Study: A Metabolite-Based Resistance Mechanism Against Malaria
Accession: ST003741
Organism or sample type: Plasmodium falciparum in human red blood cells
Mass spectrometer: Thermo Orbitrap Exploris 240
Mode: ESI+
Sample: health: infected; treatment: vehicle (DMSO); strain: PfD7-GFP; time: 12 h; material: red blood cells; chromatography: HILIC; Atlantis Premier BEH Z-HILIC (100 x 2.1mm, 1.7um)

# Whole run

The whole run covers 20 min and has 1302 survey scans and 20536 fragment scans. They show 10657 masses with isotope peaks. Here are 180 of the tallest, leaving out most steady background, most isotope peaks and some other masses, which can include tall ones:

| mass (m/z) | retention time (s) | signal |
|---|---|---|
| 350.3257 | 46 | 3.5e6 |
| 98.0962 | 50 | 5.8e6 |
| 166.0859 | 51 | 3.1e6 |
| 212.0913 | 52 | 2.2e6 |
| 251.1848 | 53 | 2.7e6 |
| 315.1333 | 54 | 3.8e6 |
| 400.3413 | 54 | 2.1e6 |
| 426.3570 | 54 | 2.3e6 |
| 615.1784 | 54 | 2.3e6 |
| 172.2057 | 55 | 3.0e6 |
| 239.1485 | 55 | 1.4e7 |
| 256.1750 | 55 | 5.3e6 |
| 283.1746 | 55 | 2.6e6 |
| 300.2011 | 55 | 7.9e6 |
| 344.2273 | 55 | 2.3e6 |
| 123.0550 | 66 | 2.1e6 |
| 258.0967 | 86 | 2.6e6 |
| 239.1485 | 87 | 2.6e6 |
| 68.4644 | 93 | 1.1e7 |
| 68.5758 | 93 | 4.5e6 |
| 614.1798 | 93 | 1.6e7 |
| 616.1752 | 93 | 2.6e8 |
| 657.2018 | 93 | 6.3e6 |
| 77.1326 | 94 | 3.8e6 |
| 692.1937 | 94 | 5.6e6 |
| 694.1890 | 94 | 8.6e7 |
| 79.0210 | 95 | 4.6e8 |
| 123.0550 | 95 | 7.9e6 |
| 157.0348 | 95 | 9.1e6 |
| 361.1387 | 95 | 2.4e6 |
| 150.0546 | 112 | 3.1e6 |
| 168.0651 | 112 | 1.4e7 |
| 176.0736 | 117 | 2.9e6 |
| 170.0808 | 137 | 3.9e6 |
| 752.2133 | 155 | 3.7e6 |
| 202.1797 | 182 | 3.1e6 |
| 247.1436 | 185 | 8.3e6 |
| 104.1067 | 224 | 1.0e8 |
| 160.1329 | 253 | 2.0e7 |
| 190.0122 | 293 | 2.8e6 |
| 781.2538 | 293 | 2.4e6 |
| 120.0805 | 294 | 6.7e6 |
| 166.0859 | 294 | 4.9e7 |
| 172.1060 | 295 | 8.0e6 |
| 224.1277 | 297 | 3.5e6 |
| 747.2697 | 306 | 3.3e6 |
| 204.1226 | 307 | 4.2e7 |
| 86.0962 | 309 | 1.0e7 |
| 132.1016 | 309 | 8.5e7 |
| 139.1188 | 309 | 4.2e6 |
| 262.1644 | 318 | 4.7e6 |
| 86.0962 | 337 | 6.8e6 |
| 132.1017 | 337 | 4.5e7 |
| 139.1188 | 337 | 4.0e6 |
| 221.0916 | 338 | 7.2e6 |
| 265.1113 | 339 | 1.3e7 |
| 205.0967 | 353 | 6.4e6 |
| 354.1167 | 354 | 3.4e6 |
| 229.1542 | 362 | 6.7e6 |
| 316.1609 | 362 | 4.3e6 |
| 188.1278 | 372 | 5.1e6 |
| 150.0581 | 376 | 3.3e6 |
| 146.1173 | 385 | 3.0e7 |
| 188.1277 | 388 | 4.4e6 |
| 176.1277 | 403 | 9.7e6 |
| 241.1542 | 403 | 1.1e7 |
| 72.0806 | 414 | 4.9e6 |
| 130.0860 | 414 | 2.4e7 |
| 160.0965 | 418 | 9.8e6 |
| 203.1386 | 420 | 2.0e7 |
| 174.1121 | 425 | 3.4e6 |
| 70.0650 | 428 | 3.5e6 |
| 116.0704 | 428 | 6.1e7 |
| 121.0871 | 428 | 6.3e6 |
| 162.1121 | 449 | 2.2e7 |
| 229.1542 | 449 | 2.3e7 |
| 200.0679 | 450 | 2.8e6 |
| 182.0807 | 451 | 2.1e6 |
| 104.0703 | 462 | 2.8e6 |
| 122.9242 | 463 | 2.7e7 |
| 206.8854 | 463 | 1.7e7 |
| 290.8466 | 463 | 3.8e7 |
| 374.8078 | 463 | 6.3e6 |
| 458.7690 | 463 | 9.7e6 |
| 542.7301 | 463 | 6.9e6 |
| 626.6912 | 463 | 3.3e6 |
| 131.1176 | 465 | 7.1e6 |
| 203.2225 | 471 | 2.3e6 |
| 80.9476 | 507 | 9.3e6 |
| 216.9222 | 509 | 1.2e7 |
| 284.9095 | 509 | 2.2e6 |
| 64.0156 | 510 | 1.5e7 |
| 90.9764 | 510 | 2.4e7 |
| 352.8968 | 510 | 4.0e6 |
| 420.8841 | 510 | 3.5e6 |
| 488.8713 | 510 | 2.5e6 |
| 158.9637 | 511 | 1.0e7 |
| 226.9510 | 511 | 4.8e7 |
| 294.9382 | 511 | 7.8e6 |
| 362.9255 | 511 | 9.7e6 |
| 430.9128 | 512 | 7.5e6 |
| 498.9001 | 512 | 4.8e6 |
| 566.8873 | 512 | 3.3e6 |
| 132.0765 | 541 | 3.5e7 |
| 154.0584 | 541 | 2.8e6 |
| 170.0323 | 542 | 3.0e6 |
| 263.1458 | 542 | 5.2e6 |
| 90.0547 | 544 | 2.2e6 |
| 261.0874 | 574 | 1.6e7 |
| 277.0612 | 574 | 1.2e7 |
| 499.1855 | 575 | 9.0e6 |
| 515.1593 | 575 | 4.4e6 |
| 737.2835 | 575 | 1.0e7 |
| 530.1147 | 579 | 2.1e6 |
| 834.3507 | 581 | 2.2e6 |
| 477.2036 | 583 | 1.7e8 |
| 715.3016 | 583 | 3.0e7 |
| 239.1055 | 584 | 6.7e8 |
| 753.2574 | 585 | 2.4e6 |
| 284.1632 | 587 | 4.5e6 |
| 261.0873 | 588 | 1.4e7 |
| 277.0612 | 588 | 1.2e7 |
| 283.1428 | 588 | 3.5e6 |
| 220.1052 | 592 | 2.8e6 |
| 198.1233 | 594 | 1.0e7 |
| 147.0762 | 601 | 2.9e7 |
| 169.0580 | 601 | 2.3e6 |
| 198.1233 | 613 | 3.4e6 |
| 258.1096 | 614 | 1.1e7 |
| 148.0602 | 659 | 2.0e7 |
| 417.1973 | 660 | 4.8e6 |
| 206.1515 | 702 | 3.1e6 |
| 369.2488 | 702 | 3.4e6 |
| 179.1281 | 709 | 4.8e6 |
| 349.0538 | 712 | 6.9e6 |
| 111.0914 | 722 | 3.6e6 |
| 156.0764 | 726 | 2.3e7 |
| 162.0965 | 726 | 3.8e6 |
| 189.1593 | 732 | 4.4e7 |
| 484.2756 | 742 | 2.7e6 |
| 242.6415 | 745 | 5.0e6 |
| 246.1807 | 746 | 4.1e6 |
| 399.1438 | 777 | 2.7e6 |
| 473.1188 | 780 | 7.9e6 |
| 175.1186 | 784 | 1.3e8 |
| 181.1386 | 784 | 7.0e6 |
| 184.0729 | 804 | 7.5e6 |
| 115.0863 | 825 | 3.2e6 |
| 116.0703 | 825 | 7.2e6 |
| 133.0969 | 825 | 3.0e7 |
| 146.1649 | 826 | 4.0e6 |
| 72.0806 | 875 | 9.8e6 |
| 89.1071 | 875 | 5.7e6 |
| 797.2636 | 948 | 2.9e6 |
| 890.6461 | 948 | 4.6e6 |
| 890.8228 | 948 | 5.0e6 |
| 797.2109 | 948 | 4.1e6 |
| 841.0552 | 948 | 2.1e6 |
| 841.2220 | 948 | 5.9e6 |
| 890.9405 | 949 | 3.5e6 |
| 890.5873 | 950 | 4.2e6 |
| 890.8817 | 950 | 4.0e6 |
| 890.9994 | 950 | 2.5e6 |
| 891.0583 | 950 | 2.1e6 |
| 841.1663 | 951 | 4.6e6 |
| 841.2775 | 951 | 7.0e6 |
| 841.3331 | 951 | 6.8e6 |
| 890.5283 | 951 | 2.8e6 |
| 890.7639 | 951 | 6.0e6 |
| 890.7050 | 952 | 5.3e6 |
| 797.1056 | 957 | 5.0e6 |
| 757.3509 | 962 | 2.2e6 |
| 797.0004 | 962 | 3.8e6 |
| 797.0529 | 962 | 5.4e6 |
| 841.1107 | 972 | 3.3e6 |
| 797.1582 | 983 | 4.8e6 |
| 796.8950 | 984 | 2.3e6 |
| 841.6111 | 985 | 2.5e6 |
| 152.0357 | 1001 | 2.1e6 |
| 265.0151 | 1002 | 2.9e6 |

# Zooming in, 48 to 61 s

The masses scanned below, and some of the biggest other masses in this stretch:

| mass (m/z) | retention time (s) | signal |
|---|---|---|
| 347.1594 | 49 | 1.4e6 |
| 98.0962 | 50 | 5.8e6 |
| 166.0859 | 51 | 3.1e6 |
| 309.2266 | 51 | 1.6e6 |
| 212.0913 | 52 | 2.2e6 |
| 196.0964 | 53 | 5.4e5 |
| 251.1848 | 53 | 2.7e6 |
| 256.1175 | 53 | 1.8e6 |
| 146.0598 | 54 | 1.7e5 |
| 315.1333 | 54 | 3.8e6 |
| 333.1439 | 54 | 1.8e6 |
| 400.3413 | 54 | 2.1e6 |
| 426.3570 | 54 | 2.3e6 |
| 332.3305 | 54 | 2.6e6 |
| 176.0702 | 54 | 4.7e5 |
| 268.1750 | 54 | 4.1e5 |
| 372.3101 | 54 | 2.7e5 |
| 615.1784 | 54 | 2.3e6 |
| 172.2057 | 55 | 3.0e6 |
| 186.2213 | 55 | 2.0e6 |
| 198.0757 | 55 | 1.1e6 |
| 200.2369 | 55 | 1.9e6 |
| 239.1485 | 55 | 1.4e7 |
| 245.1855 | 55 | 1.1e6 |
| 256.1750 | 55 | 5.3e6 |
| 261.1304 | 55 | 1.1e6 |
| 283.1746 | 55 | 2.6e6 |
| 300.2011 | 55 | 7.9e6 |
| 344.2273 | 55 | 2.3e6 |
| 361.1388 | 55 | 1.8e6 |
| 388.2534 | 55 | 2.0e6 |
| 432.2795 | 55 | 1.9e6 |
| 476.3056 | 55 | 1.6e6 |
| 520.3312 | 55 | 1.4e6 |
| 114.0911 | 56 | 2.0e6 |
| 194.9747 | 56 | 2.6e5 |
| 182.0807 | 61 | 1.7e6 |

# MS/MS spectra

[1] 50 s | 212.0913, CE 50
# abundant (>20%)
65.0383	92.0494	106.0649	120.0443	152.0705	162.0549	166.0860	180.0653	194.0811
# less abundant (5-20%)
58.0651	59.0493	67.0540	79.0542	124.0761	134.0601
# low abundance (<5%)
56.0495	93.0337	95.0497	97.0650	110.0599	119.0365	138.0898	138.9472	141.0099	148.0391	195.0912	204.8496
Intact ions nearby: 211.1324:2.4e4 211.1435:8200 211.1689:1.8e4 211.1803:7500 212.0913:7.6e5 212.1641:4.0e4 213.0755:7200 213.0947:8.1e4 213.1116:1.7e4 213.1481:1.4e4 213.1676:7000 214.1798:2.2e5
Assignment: The ion is C10H14NO4+.
Peak formulas, by exact mass:
194.0811: C10H12NO3+ (loss of H2O)
180.0653: C9H10NO3+ (loss of CH4O)
166.0860: C9H12NO2+ (loss of CH2O2)
162.0549: C9H8NO2+
152.0705: C8H10NO2+ (loss of C2H4O2)
148.0391: C8H6NO2+
134.0601: C8H8NO+ (loss of C2H6O3)
124.0761: C7H10NO+ (loss of C3H4O3)
120.0443: C7H6NO+ (loss of C3H8O3)
106.0649: C7H8N+
97.0650: C6H9O+
93.0337: C6H5O+
92.0494: C6H6N+
79.0542: C6H7+
67.0540: C5H7+
65.0383: C5H5+
59.0493: C3H7O+
58.0651: C3H8N+

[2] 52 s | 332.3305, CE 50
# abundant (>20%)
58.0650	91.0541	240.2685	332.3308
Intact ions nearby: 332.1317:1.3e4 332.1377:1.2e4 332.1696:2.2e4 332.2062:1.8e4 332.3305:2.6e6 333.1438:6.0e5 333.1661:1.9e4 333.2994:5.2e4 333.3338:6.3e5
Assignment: Benzyl-dimethyl-tetradecylammonium, CCCCCCCCCCCCCC[N+](C)(C)Cc1ccccc1 or a close isomer (C23H42N, [M]+). Class: Benzene and substituted derivatives.
Peak formulas, by exact mass:
332.3308: C23H42N+ (precursor)
240.2685: C16H34N+ (loss of C7H8)
91.0541: C7H7+
58.0650: C3H8N+

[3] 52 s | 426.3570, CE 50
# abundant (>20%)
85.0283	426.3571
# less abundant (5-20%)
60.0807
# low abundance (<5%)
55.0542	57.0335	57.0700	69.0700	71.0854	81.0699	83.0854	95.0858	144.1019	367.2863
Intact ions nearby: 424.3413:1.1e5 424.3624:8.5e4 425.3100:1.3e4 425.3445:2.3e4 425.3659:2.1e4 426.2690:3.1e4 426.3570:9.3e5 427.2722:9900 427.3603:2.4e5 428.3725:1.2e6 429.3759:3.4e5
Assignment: The ion is C25H48NO4+.
Peak formulas, by exact mass:
426.3571: C25H48NO4+ (precursor)
85.0283: C4H5O2+
60.0807: C3H10N+

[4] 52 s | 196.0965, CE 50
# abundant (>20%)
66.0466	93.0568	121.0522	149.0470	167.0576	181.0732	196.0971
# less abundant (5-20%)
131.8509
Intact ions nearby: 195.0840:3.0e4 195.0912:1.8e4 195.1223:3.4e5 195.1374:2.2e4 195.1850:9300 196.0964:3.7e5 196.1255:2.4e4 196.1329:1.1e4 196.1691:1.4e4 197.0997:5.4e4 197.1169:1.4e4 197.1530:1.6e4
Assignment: Ion C10H14NO3+, likely [M+H]+ of C10H13NO3; structure open. Class: Benzene and substituted derivatives.
Candidates for C10H13NO3 [M+H]+, with the chance of each:
Damascenine, CNc1c(OC)cccc1C(=O)OC (22%)
none of these (78%)
Peak formulas, by exact mass:
196.0971: C10H14NO3+ (precursor)
181.0732: C9H11NO3+•
167.0576: C8H9NO3+•
149.0470: C8H7NO2+•
121.0522: C7H7NO+•
93.0568: C6H7N+•

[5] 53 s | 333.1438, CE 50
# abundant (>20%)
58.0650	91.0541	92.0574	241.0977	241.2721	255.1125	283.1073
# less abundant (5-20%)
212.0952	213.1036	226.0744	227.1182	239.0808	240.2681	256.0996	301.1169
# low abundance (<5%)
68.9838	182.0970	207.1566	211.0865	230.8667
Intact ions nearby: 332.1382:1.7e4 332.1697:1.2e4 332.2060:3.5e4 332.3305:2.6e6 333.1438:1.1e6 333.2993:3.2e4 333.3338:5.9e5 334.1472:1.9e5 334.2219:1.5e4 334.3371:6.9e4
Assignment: The ion is C17H21N2O5+. This ion alone may not settle the call.
Peak formulas, by exact mass:
283.1073: C16H15N2O3+
255.1125: C15H15N2O2+ (loss of C2H6O3)
241.0977: C14H13N2O2+ (loss of C3H8O3)
239.0808: C14H11N2O2+
227.1182: C14H15N2O+
91.0541: C7H7+
58.0650: C3H8N+

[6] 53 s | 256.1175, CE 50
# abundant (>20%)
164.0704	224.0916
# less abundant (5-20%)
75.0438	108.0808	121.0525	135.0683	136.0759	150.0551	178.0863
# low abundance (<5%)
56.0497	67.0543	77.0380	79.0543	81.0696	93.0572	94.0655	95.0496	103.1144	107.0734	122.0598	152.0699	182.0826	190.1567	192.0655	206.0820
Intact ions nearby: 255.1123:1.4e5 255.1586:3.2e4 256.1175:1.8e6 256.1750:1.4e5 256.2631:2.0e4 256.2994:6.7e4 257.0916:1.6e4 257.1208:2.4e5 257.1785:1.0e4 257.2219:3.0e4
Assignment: Ion C12H18NO5+, likely [M+H]+ of C12H17NO5; structure open.
Peak formulas, by exact mass:
224.0916: C11H14NO4+ (loss of CH4O)
178.0863: C10H12NO2+ (loss of C2H6O3)
164.0704: C9H10NO2+ (loss of C3H8O3)
150.0551: C8H8NO2+
136.0759: C8H10NO+
108.0808: C7H10N+
75.0438: C3H7O2+

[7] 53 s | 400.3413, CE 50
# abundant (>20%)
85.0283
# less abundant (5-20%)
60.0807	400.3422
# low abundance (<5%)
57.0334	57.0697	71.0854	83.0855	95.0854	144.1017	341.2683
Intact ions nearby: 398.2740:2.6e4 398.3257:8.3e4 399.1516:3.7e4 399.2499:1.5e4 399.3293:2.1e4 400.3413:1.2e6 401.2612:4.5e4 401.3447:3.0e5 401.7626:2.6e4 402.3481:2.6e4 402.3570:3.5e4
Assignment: The ion is C23H46NO4+. Class: Fatty Acyls.
Peak formulas, by exact mass:
400.3422: C23H46NO4+ (precursor)
85.0283: C4H5O2+
60.0807: C3H10N+

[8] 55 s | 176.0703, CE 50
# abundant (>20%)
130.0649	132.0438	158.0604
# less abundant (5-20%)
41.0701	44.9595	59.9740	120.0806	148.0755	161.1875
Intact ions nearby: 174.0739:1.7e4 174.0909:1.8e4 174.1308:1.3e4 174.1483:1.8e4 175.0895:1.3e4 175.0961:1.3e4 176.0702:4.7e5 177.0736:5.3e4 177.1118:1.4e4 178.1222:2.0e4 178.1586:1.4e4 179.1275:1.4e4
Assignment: Ion C10H10NO2+, likely [M+H]+ of C10H9NO2; structure open.
Peak formulas, by exact mass:
158.0604: C10H8NO+ (loss of H2O)
148.0755: C9H10NO+ (loss of CO)
132.0438: C8H6NO+ (loss of C2H4O)
130.0649: C9H8N+ (loss of CH2O2)
120.0806: C8H10N+ (loss of C2O2)

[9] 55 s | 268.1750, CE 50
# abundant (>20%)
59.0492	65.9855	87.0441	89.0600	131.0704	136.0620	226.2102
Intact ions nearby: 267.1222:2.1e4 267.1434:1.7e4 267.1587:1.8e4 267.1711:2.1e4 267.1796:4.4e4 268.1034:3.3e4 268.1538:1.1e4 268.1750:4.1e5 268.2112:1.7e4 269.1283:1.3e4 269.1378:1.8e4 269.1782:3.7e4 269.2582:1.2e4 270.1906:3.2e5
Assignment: Ion C11H26NO6+, likely [M+NH4]+ of C11H22O6; structure open.
Candidates for C11H22O6 [M+NH4]+, with the chance of each:
COCCOCCOCCOCCOCC=O (33%)
methyl 3-[2-[2-(2-methoxyethoxy)ethoxy]ethoxy]propanoate, COCCOCCOCCOCCC(=O)OC (6%)
none of these (61%)
Peak formulas, by exact mass:
131.0704: C6H11O3+
89.0600: C4H9O2+
87.0441: C4H7O2+
59.0492: C3H7O+

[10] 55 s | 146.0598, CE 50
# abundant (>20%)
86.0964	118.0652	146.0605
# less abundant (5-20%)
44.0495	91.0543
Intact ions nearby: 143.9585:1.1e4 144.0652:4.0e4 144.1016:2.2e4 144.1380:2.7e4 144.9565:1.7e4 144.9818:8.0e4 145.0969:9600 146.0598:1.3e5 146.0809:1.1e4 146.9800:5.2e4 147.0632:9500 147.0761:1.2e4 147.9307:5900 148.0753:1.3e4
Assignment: The ion is C9H8NO+.
Peak formulas, by exact mass:
146.0605: C9H8NO+ (precursor)
118.0652: C8H8N+ (loss of CO)
91.0543: C7H7+ (loss of C2HNO)

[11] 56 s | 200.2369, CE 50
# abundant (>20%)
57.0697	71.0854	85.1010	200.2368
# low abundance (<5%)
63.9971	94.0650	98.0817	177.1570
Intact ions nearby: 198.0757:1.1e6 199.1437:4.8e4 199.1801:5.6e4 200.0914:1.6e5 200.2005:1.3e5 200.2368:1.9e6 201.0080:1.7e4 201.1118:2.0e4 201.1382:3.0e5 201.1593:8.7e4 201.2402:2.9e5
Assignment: The ion is C13H30N+. Class: Organonitrogen compounds.
Peak formulas, by exact mass:
200.2368: C13H30N+ (precursor)
85.1010: C6H13+
71.0854: C5H11+
57.0697: C4H9+

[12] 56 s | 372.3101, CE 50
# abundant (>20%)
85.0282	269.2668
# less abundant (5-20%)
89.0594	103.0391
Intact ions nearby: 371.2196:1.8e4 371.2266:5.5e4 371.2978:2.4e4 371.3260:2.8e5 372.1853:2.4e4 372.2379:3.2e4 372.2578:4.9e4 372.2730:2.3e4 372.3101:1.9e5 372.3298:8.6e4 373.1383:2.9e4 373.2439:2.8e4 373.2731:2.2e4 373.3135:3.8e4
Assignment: The ion is C21H42NO4+. Class: Fatty Acyls.
Peak formulas, by exact mass:
103.0391: C4H7O3+
85.0282: C4H5O2+

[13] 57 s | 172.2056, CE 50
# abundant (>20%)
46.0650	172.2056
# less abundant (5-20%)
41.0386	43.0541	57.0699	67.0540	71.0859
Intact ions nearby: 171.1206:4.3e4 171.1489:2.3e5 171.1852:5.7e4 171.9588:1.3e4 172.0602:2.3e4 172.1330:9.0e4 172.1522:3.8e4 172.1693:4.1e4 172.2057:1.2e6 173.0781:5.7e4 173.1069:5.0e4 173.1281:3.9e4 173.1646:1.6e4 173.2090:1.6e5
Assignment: The ion is C11H26N+. Class: Organonitrogen compounds.
Peak formulas, by exact mass:
172.2056: C11H26N+ (precursor)
71.0859: C5H11+
57.0699: C4H9+
46.0650: C2H8N+
43.0541: C3H7+
41.0386: C3H5+

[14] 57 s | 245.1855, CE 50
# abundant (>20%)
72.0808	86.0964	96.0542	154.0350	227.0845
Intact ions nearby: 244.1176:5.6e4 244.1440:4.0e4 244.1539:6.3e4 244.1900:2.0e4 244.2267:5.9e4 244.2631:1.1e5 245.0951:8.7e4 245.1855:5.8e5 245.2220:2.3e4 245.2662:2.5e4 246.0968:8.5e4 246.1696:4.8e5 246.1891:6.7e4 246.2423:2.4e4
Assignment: The ion is C12H25N2O3+. Class: Carboxylic acids and derivatives.
Candidates for C12H24N2O3 [M+H]+, with the chance of each:
H-Leu-Ile-OH, CCC(C)C(NC(=O)C(N)CC(C)C)C(=O)O (10%)
none of these (90%)
Peak formulas, by exact mass:
86.0964: C5H12N+
72.0808: C4H10N+

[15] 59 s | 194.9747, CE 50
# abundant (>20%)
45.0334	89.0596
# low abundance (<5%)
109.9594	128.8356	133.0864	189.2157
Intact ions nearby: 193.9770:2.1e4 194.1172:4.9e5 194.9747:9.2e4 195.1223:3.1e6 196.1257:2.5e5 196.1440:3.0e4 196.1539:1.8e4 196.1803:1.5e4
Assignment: No formula scored well. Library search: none. The spectrum may be mixed.

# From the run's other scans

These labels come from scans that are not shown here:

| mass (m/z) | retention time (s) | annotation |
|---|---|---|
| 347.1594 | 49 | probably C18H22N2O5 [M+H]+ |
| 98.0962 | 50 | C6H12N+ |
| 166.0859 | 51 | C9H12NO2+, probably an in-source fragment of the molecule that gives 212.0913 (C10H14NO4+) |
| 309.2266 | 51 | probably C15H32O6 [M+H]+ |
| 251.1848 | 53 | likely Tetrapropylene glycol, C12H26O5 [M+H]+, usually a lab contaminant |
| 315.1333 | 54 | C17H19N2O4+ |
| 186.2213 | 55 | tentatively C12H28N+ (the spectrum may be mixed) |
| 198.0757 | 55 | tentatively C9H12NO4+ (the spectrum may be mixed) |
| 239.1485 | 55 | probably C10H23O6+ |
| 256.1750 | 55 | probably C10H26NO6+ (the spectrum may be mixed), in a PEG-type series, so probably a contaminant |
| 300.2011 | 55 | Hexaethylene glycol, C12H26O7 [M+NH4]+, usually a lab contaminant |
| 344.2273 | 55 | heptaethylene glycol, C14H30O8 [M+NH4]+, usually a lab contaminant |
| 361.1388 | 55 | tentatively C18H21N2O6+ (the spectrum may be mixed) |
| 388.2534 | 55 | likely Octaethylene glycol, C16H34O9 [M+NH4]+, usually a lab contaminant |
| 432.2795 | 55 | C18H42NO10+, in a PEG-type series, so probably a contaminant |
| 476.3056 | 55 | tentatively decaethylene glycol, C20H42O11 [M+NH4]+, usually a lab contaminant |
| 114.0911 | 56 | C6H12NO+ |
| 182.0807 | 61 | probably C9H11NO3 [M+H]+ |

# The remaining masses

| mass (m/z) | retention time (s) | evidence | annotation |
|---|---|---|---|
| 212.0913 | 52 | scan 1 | C10H14NO4+ |
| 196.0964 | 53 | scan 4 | probably C10H13NO3 [M+H]+ |
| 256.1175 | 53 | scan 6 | probably C12H17NO5 [M+H]+ |
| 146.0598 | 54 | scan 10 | C9H8NO+ |
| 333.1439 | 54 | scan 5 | probably C17H21N2O5+ |
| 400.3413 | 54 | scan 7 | C23H46NO4+ |
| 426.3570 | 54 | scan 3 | C25H48NO4+ |
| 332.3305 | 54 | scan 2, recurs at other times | Benzyl-dimethyl-tetradecylammonium or an isomer, C23H42N [M]+, usually a lab contaminant (perhaps background, or a peak's tail) |
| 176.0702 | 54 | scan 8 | probably C10H9NO2 [M+H]+ |
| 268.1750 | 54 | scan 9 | probably C11H22O6 [M+NH4]+ |
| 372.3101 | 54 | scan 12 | C21H42NO4+ |
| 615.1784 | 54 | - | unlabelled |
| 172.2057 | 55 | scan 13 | C11H26N+ |
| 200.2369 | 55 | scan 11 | C13H30N+ |
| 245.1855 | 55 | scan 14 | C12H25N2O3+ |
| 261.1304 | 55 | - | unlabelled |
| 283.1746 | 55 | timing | probably [M+H]+ of the molecule that gives 300.2011 (Hexaethylene glycol), usually a lab contaminant |
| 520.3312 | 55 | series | probably an ethoxylated polymer, one of a series with steps of C2H4O |
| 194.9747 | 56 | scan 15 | unlabelled |

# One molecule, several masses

- At 55 s, 2 masses probably come from one molecule, Hexaethylene glycol (C12H26O7), usually a lab contaminant: 300.2011 [M+NH4]+ and 283.1746 [M+H]+.